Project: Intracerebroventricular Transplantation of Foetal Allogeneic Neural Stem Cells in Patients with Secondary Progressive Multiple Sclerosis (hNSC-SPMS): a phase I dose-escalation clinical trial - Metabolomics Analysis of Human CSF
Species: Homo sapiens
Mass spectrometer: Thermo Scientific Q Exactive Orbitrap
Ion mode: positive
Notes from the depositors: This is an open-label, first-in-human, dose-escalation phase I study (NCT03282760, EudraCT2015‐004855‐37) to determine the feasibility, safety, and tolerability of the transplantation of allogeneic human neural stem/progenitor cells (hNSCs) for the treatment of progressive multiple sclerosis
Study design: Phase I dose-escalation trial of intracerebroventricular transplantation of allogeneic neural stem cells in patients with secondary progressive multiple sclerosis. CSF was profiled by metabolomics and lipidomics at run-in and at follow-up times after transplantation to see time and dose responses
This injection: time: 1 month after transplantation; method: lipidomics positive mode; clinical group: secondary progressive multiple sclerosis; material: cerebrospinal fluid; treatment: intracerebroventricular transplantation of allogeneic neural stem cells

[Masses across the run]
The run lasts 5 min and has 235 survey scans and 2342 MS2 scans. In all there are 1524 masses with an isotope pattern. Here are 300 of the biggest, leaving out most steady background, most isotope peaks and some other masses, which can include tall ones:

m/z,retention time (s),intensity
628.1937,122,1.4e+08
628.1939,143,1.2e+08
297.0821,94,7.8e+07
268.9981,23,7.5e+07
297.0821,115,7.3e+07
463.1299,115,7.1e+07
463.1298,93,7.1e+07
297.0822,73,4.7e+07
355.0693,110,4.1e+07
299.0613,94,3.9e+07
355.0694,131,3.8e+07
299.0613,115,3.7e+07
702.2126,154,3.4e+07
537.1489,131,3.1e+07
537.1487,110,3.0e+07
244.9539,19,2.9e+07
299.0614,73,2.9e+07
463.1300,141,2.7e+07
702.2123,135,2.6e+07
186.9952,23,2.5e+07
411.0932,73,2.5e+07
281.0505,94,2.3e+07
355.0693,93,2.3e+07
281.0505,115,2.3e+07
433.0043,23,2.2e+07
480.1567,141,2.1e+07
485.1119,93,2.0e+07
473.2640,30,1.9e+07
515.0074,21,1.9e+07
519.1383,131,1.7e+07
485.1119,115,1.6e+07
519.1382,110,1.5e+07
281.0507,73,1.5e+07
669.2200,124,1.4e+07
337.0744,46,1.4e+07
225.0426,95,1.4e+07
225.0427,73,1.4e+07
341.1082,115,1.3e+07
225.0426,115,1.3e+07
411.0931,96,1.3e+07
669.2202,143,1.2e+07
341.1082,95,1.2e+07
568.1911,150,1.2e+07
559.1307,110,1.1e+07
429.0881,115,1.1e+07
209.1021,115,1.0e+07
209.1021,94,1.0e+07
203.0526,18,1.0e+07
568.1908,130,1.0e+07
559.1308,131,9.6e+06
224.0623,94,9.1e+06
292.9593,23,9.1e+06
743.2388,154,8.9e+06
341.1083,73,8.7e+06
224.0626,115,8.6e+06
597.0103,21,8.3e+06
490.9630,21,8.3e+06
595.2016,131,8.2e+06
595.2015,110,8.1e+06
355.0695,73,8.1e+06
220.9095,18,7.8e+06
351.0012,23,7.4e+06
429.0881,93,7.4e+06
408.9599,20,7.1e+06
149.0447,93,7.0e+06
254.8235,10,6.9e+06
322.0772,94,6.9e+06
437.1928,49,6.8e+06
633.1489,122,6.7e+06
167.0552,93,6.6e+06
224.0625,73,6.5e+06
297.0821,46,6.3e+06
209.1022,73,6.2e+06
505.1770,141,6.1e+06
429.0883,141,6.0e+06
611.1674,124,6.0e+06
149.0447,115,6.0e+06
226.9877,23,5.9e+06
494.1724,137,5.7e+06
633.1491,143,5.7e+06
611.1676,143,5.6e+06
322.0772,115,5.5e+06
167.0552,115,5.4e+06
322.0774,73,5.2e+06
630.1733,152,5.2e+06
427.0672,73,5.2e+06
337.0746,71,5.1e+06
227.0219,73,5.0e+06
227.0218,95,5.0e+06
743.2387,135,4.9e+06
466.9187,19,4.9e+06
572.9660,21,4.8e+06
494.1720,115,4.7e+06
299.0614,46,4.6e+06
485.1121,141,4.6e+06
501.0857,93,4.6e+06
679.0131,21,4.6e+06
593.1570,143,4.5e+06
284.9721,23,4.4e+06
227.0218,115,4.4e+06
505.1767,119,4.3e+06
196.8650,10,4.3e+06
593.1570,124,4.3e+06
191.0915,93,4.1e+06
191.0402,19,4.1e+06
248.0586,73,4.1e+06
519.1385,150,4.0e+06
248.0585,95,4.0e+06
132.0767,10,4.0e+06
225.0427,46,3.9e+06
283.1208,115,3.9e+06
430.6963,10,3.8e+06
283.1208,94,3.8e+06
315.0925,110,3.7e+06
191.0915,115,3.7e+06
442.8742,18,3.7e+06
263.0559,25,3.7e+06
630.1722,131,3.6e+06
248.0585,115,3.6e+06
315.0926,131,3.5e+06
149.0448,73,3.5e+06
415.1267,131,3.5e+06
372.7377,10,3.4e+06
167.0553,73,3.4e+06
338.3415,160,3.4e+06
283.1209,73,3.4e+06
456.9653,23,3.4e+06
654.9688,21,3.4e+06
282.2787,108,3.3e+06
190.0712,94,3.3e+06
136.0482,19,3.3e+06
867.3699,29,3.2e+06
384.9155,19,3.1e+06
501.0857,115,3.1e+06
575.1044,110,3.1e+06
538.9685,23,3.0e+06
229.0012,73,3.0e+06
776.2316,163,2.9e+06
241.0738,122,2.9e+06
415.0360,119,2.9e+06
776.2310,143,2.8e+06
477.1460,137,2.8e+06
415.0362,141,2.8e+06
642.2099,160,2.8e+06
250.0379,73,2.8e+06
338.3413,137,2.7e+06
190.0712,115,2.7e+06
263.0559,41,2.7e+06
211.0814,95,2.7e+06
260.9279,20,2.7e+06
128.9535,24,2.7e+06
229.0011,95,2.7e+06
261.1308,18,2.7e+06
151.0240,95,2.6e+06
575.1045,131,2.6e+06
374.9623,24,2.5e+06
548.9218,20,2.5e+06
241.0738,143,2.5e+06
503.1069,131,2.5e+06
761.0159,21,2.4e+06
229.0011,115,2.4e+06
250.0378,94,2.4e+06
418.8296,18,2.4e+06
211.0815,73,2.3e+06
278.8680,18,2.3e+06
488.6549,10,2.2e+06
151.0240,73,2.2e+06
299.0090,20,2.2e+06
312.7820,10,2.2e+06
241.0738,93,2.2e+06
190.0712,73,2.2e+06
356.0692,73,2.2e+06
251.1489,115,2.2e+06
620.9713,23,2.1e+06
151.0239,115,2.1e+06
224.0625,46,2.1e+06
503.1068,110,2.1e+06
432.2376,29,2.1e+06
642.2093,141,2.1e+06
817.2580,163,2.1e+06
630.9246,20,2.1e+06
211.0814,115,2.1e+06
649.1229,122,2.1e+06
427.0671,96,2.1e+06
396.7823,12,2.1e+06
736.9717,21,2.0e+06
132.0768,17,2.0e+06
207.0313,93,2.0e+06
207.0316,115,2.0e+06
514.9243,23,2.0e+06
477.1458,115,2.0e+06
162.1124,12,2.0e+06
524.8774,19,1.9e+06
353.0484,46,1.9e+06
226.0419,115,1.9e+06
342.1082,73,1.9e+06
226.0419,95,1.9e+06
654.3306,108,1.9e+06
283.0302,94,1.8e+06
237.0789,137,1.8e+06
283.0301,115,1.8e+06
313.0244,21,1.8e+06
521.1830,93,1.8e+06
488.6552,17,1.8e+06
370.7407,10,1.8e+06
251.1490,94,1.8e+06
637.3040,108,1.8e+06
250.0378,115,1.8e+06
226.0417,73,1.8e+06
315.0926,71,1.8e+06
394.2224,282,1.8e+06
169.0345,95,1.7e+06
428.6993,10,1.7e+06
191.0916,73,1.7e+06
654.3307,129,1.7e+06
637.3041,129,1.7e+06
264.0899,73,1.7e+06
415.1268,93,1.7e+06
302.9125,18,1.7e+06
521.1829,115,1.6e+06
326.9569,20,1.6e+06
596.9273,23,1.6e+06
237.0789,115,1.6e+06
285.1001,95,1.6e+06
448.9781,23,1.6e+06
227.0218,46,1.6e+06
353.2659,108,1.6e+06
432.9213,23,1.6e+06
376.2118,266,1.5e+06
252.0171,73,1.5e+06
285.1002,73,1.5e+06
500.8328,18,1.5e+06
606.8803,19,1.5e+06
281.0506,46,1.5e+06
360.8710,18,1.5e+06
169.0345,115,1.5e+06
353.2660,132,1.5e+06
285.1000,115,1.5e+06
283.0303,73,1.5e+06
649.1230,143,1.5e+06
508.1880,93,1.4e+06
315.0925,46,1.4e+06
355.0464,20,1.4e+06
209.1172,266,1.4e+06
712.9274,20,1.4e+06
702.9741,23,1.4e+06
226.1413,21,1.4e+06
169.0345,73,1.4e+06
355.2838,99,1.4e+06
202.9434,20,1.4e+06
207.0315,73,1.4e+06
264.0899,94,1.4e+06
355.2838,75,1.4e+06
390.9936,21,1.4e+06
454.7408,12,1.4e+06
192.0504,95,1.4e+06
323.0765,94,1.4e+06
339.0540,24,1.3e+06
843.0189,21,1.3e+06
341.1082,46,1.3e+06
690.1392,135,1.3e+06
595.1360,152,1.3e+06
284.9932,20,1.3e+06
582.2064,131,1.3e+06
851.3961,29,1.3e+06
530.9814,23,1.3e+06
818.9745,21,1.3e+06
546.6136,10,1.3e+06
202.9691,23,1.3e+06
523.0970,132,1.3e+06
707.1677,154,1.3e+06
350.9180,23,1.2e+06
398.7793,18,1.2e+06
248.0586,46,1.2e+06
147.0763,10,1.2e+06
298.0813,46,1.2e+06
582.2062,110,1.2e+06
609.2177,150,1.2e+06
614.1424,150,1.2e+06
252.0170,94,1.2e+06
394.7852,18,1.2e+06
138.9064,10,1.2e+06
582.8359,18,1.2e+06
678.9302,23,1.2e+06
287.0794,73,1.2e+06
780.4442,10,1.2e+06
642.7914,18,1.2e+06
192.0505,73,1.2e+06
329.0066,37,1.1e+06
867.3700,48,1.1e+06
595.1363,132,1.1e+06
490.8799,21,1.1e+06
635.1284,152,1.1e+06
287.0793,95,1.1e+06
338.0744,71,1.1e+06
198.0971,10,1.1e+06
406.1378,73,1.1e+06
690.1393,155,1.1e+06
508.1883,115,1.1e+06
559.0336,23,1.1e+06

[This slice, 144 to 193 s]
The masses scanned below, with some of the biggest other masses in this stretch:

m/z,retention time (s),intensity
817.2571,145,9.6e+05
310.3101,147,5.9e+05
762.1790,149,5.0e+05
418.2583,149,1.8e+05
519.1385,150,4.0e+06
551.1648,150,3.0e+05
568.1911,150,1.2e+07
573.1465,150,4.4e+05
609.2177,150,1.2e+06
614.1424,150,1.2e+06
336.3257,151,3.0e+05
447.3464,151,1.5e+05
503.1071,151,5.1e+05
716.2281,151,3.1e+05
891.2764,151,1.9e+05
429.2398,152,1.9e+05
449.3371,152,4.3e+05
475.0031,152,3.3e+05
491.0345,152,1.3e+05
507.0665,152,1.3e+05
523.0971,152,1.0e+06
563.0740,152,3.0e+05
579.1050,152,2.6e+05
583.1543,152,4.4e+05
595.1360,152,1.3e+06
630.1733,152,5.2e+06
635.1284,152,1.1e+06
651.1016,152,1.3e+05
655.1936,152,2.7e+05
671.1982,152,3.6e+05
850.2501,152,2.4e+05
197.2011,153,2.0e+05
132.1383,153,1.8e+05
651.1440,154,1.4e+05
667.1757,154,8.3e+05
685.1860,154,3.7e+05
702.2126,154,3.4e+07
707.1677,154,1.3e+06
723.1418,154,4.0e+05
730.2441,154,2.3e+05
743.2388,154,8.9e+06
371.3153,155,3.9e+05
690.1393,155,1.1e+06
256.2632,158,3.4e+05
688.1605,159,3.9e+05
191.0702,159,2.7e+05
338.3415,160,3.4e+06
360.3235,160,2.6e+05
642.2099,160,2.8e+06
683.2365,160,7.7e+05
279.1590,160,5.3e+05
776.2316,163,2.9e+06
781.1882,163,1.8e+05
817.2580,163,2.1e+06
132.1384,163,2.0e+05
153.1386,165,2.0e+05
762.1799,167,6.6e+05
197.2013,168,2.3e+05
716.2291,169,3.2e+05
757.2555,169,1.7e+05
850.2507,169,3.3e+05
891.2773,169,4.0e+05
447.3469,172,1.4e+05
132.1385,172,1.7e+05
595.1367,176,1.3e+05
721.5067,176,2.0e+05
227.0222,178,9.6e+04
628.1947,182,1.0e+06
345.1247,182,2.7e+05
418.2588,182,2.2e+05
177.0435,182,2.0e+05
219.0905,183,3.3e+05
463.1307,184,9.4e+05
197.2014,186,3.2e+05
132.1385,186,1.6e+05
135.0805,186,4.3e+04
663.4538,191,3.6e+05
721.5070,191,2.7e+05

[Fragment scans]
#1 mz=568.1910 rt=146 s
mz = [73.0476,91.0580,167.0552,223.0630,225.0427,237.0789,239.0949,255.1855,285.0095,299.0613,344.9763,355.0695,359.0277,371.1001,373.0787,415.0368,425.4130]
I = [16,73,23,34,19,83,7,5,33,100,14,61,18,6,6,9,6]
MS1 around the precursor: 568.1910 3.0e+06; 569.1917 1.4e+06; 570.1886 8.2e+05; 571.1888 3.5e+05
Likely siloxane background ion. Confidence 0.95.

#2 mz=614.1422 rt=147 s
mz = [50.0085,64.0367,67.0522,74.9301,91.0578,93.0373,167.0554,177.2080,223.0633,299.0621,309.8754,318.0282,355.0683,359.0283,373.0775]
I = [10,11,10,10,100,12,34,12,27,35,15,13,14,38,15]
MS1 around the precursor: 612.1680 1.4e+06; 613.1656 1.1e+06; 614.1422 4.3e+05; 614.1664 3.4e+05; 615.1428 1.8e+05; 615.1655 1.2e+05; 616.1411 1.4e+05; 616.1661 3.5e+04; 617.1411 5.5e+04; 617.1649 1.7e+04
Likely siloxane background ion. Confidence 0.95.

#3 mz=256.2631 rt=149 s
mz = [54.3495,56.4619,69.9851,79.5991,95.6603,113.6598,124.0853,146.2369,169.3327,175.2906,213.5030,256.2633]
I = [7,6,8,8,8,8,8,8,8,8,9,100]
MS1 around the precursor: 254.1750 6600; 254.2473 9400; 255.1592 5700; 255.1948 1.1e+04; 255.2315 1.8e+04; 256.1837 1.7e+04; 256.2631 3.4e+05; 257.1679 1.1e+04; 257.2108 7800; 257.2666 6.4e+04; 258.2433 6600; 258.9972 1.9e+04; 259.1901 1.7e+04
Best ion formula, uncertain: C16H34NO+. This scan alone may not settle the call.

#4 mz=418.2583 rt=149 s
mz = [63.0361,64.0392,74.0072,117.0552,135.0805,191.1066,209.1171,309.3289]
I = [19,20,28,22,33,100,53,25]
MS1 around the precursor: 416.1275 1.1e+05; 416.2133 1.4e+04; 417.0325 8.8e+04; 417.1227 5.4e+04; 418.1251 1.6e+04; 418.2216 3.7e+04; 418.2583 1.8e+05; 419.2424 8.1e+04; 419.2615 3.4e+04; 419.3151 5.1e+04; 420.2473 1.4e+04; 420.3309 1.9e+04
Ion C24H36NO5+, likely [M+NH4]+ of C24H32O5; structure open. Confidence 0.95. Class: Benzene and substituted derivatives.
Peaks: 209.1171: C12H17O3+; 191.1066: C12H15O2+; 135.0805: C9H11O+; 117.0552: C5H9O3+
Ranked candidates for C24H32O5 [M+NH4]+: 27% CCCOCC(O)COc1ccc(C(C)(C)c2ccc(OCC3CO3)cc2)cc1; 16% CC(C)OCC(O)COc1ccc(C(C)(C)c2ccc(OCC3CO3)cc2)cc1 (in silico); 57% not listed

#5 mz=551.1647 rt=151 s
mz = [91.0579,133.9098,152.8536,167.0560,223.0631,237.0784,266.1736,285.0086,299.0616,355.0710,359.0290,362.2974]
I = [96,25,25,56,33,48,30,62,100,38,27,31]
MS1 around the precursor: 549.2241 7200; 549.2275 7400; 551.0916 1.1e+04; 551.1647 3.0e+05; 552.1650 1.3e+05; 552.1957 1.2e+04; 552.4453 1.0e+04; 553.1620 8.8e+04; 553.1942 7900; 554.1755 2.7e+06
Likely siloxane background ion. Confidence 0.95.

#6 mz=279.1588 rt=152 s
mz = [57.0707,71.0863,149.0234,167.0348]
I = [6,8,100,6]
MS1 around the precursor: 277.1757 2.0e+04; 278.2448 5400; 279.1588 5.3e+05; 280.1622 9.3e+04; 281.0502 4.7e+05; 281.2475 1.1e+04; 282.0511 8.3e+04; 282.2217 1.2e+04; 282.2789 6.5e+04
[M+H]+ of C16H22O4; best candidate, uncertain: MEHP, CCCCC(CC)COC(=O)c1ccccc1C(=O)O. Confidence 0.55. Class: Benzene and substituted derivatives.
Peaks: 167.0348: C8H7O4+; 149.0234: C8H5O3+; 71.0863: C5H11+; 57.0707: C4H9+
Ranked candidates for C16H22O4 [M+H]+: 55% MEHP, CCCCC(CC)COC(=O)c1ccccc1C(=O)O; 8% Dibutyl phthalate, CCCCOC(=O)c1ccccc1C(=O)OCCCC; 6% Octyl hydrogen phthalate, CCCCCCCCOC(=O)c1ccccc1C(=O)O; 4% Diisobutyl phthalate, CC(C)COC(=O)c1ccccc1C(=O)OCC(C)C; 27% not listed

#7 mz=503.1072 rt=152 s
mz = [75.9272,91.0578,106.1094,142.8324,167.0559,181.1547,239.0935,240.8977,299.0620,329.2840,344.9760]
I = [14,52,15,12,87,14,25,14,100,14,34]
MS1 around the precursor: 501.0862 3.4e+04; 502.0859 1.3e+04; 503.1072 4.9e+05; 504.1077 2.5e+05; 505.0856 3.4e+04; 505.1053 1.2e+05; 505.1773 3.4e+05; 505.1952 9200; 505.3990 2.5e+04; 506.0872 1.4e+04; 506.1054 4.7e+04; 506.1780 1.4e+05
Likely siloxane background ion. Confidence 0.95.

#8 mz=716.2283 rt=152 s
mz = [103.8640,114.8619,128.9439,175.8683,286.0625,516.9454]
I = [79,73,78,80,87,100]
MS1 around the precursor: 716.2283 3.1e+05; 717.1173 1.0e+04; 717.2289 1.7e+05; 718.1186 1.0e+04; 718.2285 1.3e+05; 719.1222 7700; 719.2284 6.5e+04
Likely siloxane background ion. This scan alone may not settle the call. Confidence 0.93.

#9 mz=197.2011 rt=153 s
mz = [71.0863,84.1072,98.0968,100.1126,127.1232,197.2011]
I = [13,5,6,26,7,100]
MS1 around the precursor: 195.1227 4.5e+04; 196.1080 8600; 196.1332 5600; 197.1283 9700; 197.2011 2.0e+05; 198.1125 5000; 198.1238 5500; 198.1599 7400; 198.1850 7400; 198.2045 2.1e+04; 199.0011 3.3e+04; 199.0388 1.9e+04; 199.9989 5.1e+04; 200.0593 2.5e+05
Composition C12H25N2+; not identified further. Confidence 0.99.
Peaks: 197.2011: precursor; 127.1232: C7H15N2+ (loss of C5H10); 100.1126: C6H14N+ (loss of C6H11N); 98.0968: C6H12N+ (loss of C6H13N); 71.0863: C5H11+

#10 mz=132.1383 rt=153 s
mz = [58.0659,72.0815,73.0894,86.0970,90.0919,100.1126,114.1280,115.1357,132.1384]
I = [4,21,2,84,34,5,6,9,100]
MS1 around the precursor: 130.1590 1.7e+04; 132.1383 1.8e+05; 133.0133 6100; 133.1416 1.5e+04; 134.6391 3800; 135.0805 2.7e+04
Composition C7H18NO+; not identified further. Confidence 1.00. Class: Organonitrogen compounds.
Peaks: 132.1384: precursor; 114.1280: C7H16N+ (loss of H2O); 100.1126: C6H14N+ (loss of CH4O); 90.0919: C4H12NO+ (loss of C3H6); 86.0970: C5H12N+ (loss of C2H6O); 72.0815: C4H10N+ (loss of C3H8O); 58.0659: C3H8N+ (loss of C4H10O)

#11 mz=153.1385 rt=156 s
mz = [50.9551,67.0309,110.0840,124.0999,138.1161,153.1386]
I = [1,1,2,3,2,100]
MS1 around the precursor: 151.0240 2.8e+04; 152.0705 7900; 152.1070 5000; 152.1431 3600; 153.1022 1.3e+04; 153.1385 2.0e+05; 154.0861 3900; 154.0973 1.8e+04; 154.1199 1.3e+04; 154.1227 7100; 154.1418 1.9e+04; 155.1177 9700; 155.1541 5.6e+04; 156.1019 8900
Composition C9H17N2+; not identified further. Confidence 0.96.

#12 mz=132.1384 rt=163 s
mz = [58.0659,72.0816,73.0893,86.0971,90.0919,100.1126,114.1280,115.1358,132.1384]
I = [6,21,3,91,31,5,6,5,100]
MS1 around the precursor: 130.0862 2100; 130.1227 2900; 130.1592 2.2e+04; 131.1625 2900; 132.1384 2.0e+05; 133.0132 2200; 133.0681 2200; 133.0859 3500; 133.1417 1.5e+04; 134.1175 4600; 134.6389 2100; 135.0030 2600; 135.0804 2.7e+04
Composition C7H18NO+; not identified further. Confidence 1.00. Class: Organonitrogen compounds.
Peaks: 132.1384: precursor; 114.1280: C7H16N+ (loss of H2O); 100.1126: C6H14N+ (loss of CH4O); 90.0919: C4H12NO+ (loss of C3H6); 86.0971: C5H12N+ (loss of C2H6O); 72.0816: C4H10N+ (loss of C3H8O); 58.0659: C3H8N+ (loss of C4H10O)

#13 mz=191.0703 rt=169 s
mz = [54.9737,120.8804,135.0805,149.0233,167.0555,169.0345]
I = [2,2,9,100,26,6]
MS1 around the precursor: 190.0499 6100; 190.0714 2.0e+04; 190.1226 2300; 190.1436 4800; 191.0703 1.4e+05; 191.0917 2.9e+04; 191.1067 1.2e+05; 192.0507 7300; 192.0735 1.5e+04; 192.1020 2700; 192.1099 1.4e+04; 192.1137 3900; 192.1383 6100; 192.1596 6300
Composition C11H11O3+; not identified further. Confidence 0.99.
Peaks: 149.0233: C8H5O3+ (loss of C3H6); 135.0805: C9H11O+ (loss of C2O2)
Ranked candidates for C11H12O4 [M+H-H2O]+: 40% 2-propoxycarbonylbenzoic acid, CCCOC(=O)c1ccccc1C(=O)O; 60% not listed

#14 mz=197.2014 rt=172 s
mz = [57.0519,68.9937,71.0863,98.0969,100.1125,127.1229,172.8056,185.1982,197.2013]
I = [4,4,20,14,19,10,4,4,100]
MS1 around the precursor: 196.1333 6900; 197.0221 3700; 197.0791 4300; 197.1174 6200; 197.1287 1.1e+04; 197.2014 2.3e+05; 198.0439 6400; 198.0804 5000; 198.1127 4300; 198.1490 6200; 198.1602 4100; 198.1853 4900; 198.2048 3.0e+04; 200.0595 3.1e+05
Composition C12H25N2+; not identified further. Confidence 0.99.
Peaks: 197.2013: precursor; 127.1229: C7H15N2+ (loss of C5H10); 100.1125: C6H14N+ (loss of C6H11N); 98.0969: C6H12N+ (loss of C6H13N); 71.0863: C5H11+

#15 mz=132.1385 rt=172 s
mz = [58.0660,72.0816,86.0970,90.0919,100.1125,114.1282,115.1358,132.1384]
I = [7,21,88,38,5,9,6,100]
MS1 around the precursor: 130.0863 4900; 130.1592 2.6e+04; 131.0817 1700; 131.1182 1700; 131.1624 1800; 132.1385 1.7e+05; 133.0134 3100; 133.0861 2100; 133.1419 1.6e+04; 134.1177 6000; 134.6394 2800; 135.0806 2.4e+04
Ion C7H18NO+, likely [M+H]+ of C7H17NO; structure open. Confidence 0.79. Class: Organonitrogen compounds.
Peaks: 132.1384: precursor; 114.1282: C7H16N+ (loss of H2O); 100.1125: C6H14N+ (loss of CH4O); 90.0919: C4H12NO+ (loss of C3H6); 86.0970: C5H12N+ (loss of C2H6O); 72.0816: C4H10N+ (loss of C3H8O); 58.0660: C3H8N+ (loss of C4H10O)
Ranked candidates for C7H17NO [M+H]+: 13% N-methyl-N-propylpropan-1-amine oxide, CCC[N+](C)([O-])CCC (in silico); 87% not listed

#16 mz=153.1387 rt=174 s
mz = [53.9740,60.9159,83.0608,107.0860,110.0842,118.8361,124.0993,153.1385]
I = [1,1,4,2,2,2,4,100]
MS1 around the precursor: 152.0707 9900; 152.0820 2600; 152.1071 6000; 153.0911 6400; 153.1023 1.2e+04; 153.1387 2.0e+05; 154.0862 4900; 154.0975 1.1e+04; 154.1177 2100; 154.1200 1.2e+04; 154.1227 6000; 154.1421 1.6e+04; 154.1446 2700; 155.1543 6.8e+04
Composition C9H17N2+; not identified further. Confidence 0.99.
Peaks: 153.1385: precursor; 107.0860: C8H11+ (loss of CH6N2); 83.0608: C4H7N2+ (loss of C5H10)

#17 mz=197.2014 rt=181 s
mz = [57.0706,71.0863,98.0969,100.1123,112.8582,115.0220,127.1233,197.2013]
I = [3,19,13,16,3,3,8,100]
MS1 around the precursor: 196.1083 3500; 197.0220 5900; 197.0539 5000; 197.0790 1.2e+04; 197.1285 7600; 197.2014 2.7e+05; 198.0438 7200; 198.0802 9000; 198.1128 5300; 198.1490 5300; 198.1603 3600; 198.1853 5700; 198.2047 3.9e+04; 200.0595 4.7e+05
Composition C12H25N2+; not identified further. Confidence 0.99.
Peaks: 197.2013: precursor; 127.1233: C7H15N2+ (loss of C5H10); 100.1123: C6H14N+ (loss of C6H11N); 98.0969: C6H12N+ (loss of C6H13N); 71.0863: C5H11+; 57.0706: C4H9+

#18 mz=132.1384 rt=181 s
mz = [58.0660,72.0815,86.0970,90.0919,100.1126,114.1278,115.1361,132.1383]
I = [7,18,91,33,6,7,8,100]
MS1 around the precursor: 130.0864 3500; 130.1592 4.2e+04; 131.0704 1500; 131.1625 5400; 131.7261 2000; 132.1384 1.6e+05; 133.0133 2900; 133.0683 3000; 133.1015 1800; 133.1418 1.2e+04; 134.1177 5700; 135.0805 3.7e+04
Composition C7H18NO+; not identified further. Confidence 1.00. Class: Organonitrogen compounds.
Peaks: 132.1383: precursor; 114.1278: C7H16N+ (loss of H2O); 100.1126: C6H14N+ (loss of CH4O); 90.0919: C4H12NO+ (loss of C3H6); 86.0970: C5H12N+ (loss of C2H6O); 72.0815: C4H10N+ (loss of C3H8O); 58.0660: C3H8N+ (loss of C4H10O)

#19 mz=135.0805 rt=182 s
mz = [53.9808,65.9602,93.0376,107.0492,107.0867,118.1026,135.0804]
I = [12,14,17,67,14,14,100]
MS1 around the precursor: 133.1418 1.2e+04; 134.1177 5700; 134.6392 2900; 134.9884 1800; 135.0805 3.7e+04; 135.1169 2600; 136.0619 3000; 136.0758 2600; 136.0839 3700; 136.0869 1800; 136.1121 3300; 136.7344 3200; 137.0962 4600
Composition C9H11O+; not identified further. This scan alone may not settle the call. Confidence 0.98.
Peaks: 135.0804: precursor; 107.0867: C8H11+ (loss of CO); 107.0492: C7H7O+ (loss of C2H4)
Ranked candidates: 14% 1-phenoxypropan-2-ol, CC(O)COc1ccccc1 as [M+H-H2O]+; 5% anol, CC=Cc1ccc(O)cc1 as [M+H]+; 81% not listed

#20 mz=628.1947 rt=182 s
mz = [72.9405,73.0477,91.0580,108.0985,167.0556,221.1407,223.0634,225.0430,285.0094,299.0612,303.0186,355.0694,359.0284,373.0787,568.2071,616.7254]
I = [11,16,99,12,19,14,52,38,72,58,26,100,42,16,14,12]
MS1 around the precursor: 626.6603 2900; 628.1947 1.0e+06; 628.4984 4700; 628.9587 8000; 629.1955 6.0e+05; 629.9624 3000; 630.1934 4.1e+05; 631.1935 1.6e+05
Likely siloxane background ion. Confidence 0.95.

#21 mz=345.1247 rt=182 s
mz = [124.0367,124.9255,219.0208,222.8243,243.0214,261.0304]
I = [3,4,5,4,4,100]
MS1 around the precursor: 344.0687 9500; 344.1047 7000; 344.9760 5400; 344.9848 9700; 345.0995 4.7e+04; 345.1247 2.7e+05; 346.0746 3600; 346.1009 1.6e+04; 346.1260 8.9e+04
Candidate ion formulas, none certain: C18H18FN2O4+ 0.23.

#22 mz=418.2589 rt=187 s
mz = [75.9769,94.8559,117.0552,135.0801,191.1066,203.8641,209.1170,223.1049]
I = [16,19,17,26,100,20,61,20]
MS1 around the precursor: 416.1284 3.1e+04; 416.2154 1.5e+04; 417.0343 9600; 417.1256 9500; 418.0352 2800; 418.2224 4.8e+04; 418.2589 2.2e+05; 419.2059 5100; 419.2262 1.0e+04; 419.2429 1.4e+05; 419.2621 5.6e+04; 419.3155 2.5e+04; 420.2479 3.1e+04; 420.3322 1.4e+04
Ion C24H36NO5+, likely [M+NH4]+ of C24H32O5; structure open. Confidence 0.95. Class: Benzene and substituted derivatives.
Peaks: 209.1170: C12H17O3+; 191.1066: C12H15O2+; 135.0801: C9H11O+; 117.0552: C5H9O3+
Ranked candidates for C24H32O5 [M+NH4]+: 27% CCCOCC(O)COc1ccc(C(C)(C)c2ccc(OCC3CO3)cc2)cc1; 16% CC(C)OCC(O)COc1ccc(C(C)(C)c2ccc(OCC3CO3)cc2)cc1 (in silico); 57% not listed

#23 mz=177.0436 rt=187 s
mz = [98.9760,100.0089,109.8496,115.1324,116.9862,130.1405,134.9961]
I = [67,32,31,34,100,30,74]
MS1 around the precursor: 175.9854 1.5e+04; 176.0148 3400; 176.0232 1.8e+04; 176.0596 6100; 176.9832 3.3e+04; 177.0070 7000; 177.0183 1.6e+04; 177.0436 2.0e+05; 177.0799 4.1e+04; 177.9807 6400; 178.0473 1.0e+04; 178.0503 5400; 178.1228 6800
Reads as calcium adduct ion (CaC5H13O4+). Confidence 0.96.

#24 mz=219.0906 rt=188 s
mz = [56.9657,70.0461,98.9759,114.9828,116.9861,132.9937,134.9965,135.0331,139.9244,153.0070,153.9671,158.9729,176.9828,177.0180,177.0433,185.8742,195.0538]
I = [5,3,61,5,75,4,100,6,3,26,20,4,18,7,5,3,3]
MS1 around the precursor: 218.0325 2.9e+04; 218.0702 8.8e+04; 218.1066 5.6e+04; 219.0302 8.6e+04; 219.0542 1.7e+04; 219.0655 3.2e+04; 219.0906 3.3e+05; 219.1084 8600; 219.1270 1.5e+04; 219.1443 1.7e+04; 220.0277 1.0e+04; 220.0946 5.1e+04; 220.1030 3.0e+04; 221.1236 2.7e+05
Reads as calcium adduct ion (CaC8H19O4+). Confidence 0.91.

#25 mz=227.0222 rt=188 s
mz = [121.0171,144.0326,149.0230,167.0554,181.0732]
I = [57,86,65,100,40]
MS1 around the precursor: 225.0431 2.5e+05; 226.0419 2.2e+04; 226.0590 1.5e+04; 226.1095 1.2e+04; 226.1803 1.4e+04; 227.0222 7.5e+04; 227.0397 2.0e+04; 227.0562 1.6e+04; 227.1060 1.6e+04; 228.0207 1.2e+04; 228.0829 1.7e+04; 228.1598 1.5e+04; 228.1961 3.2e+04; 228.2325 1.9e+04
Likely siloxane background ion. Confidence 0.95. The spectrum may be mixed.

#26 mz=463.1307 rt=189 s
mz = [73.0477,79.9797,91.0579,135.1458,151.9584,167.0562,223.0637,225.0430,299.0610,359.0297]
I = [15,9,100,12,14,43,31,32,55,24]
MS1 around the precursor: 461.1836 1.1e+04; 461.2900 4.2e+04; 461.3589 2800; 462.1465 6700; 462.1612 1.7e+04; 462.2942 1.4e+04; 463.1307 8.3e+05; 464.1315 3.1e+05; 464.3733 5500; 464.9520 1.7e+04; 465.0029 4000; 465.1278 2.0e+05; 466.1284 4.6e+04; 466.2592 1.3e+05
Likely siloxane background ion. Confidence 0.90.

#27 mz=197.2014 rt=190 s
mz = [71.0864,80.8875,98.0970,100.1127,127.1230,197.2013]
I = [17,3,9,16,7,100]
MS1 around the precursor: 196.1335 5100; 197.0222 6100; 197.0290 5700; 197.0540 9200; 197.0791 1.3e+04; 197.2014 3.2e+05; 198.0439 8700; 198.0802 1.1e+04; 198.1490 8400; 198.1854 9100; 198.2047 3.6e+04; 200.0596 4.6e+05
Composition C12H25N2+; not identified further. Confidence 0.99.
Peaks: 197.2013: precursor; 127.1230: C7H15N2+ (loss of C5H10); 100.1127: C6H14N+ (loss of C6H11N); 98.0970: C6H12N+ (loss of C6H13N); 71.0864: C5H11+

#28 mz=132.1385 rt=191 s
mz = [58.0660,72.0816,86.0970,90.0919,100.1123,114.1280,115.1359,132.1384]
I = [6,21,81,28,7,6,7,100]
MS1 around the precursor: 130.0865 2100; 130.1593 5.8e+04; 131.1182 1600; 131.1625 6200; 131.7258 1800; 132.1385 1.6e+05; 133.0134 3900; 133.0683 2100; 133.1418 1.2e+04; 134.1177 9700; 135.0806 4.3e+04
Composition C7H18NO+; not identified further. Confidence 1.00. Class: Organonitrogen compounds.
Peaks: 132.1384: precursor; 114.1280: C7H16N+ (loss of H2O); 100.1123: C6H14N+ (loss of CH4O); 90.0919: C4H12NO+ (loss of C3H6); 86.0970: C5H12N+ (loss of C2H6O); 72.0816: C4H10N+ (loss of C3H8O); 58.0660: C3H8N+ (loss of C4H10O)

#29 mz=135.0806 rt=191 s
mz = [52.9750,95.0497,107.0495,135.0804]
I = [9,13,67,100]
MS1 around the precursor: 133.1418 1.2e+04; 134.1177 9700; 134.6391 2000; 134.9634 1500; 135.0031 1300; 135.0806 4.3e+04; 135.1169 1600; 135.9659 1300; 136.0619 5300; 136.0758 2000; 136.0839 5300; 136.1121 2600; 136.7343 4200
Composition C9H11O+; not identified further. Confidence 0.98.
Peaks: 135.0804: precursor; 107.0495: C7H7O+ (loss of C2H4); 95.0497: C6H7O+ (loss of C3H4)
Ranked candidates for C9H10O [M+H]+: 28% 3-methyl-2-oxabicyclo[3.3.1]nona-1(8),5(9),6-triene, CC1Cc2cccc(c2)O1; 11% anol, CC=Cc1ccc(O)cc1; 9% 3-ethoxybicyclo[3.2.0]hepta-1,3,5-triene, CCOC1=CC2=CCC2=C1; 6% 2-ethoxybicyclo[4.1.0]hepta-1(6),2,4-triene, CCOc1cccc2c1C2; 6% Chavicol, C=CCc1ccc(O)cc1; 40% not listed

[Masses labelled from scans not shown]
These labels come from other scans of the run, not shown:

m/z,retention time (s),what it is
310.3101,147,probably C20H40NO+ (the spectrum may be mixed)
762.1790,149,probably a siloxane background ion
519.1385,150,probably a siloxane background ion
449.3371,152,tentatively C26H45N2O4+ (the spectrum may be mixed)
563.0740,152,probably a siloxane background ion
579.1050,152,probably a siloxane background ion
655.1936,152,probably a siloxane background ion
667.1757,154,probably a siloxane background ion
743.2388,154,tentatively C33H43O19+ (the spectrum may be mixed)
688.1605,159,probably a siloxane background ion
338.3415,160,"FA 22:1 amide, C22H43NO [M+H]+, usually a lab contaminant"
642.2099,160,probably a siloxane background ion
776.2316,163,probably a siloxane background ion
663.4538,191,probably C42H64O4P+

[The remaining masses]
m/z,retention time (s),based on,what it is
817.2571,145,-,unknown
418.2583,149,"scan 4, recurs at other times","probably C24H32O5 [M+NH4]+ (perhaps background, or a peak's tail)"
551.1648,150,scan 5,probably a siloxane background ion
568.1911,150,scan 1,probably a siloxane background ion
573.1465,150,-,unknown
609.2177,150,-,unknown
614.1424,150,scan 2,probably a siloxane background ion
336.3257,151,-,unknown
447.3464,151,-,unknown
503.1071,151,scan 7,probably a siloxane background ion
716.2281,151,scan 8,probably a siloxane background ion
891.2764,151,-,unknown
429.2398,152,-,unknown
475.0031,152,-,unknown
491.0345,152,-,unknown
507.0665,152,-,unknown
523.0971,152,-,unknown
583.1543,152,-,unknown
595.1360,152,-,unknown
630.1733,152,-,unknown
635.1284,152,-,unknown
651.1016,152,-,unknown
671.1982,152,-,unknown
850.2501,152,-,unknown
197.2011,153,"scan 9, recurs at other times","C12H25N2+ (perhaps background, or a peak's tail)"
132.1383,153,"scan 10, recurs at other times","C7H18NO+ (perhaps background, or a peak's tail)"
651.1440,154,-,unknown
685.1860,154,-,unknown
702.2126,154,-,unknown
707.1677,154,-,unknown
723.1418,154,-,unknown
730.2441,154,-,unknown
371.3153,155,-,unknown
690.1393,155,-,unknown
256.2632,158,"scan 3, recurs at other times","tentatively C16H34NO+ (perhaps background, or a peak's tail)"
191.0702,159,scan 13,C11H11O3+
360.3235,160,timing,"probably [M+Na]+ of the molecule that gives 338.3415 (FA 22:1 amide), usually a lab contaminant"
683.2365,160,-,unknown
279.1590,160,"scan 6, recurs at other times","tentatively MEHP, C16H22O4 [M+H]+, usually a lab contaminant (perhaps background, or a peak's tail)"
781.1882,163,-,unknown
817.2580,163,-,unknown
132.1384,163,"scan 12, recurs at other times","C7H18NO+ (perhaps background, or a peak's tail)"
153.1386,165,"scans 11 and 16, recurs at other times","C9H17N2+ (perhaps background, or a peak's tail)"
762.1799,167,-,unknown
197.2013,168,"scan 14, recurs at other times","C12H25N2+ (perhaps background, or a peak's tail)"
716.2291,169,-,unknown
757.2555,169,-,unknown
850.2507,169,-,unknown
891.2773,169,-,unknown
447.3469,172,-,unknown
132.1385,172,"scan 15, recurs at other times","probably C7H17NO [M+H]+ (perhaps background, or a peak's tail)"
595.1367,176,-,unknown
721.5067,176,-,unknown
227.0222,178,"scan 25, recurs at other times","probably a siloxane background ion (perhaps background, or a peak's tail)"
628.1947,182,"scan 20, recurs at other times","probably a siloxane background ion (perhaps background, or a peak's tail)"
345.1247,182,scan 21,unknown
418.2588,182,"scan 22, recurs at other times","probably C24H32O5 [M+NH4]+ (perhaps background, or a peak's tail)"
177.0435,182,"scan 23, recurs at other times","probably a calcium adduct ion (perhaps background, or a peak's tail)"
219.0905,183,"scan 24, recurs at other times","probably a calcium adduct ion (perhaps background, or a peak's tail)"
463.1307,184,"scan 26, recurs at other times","probably a siloxane background ion (perhaps background, or a peak's tail)"
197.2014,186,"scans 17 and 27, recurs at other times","C12H25N2+ (perhaps background, or a peak's tail)"
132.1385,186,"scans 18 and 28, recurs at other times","C7H18NO+ (perhaps background, or a peak's tail)"
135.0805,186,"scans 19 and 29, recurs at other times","probably C9H11O+ (perhaps background, or a peak's tail)"
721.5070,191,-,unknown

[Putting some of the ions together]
- At 160 s, 2 masses probably come from one molecule, FA 22:1 amide (C22H43NO), usually a lab contaminant: 338.3415 [M+H]+ and 360.3235 [M+Na]+.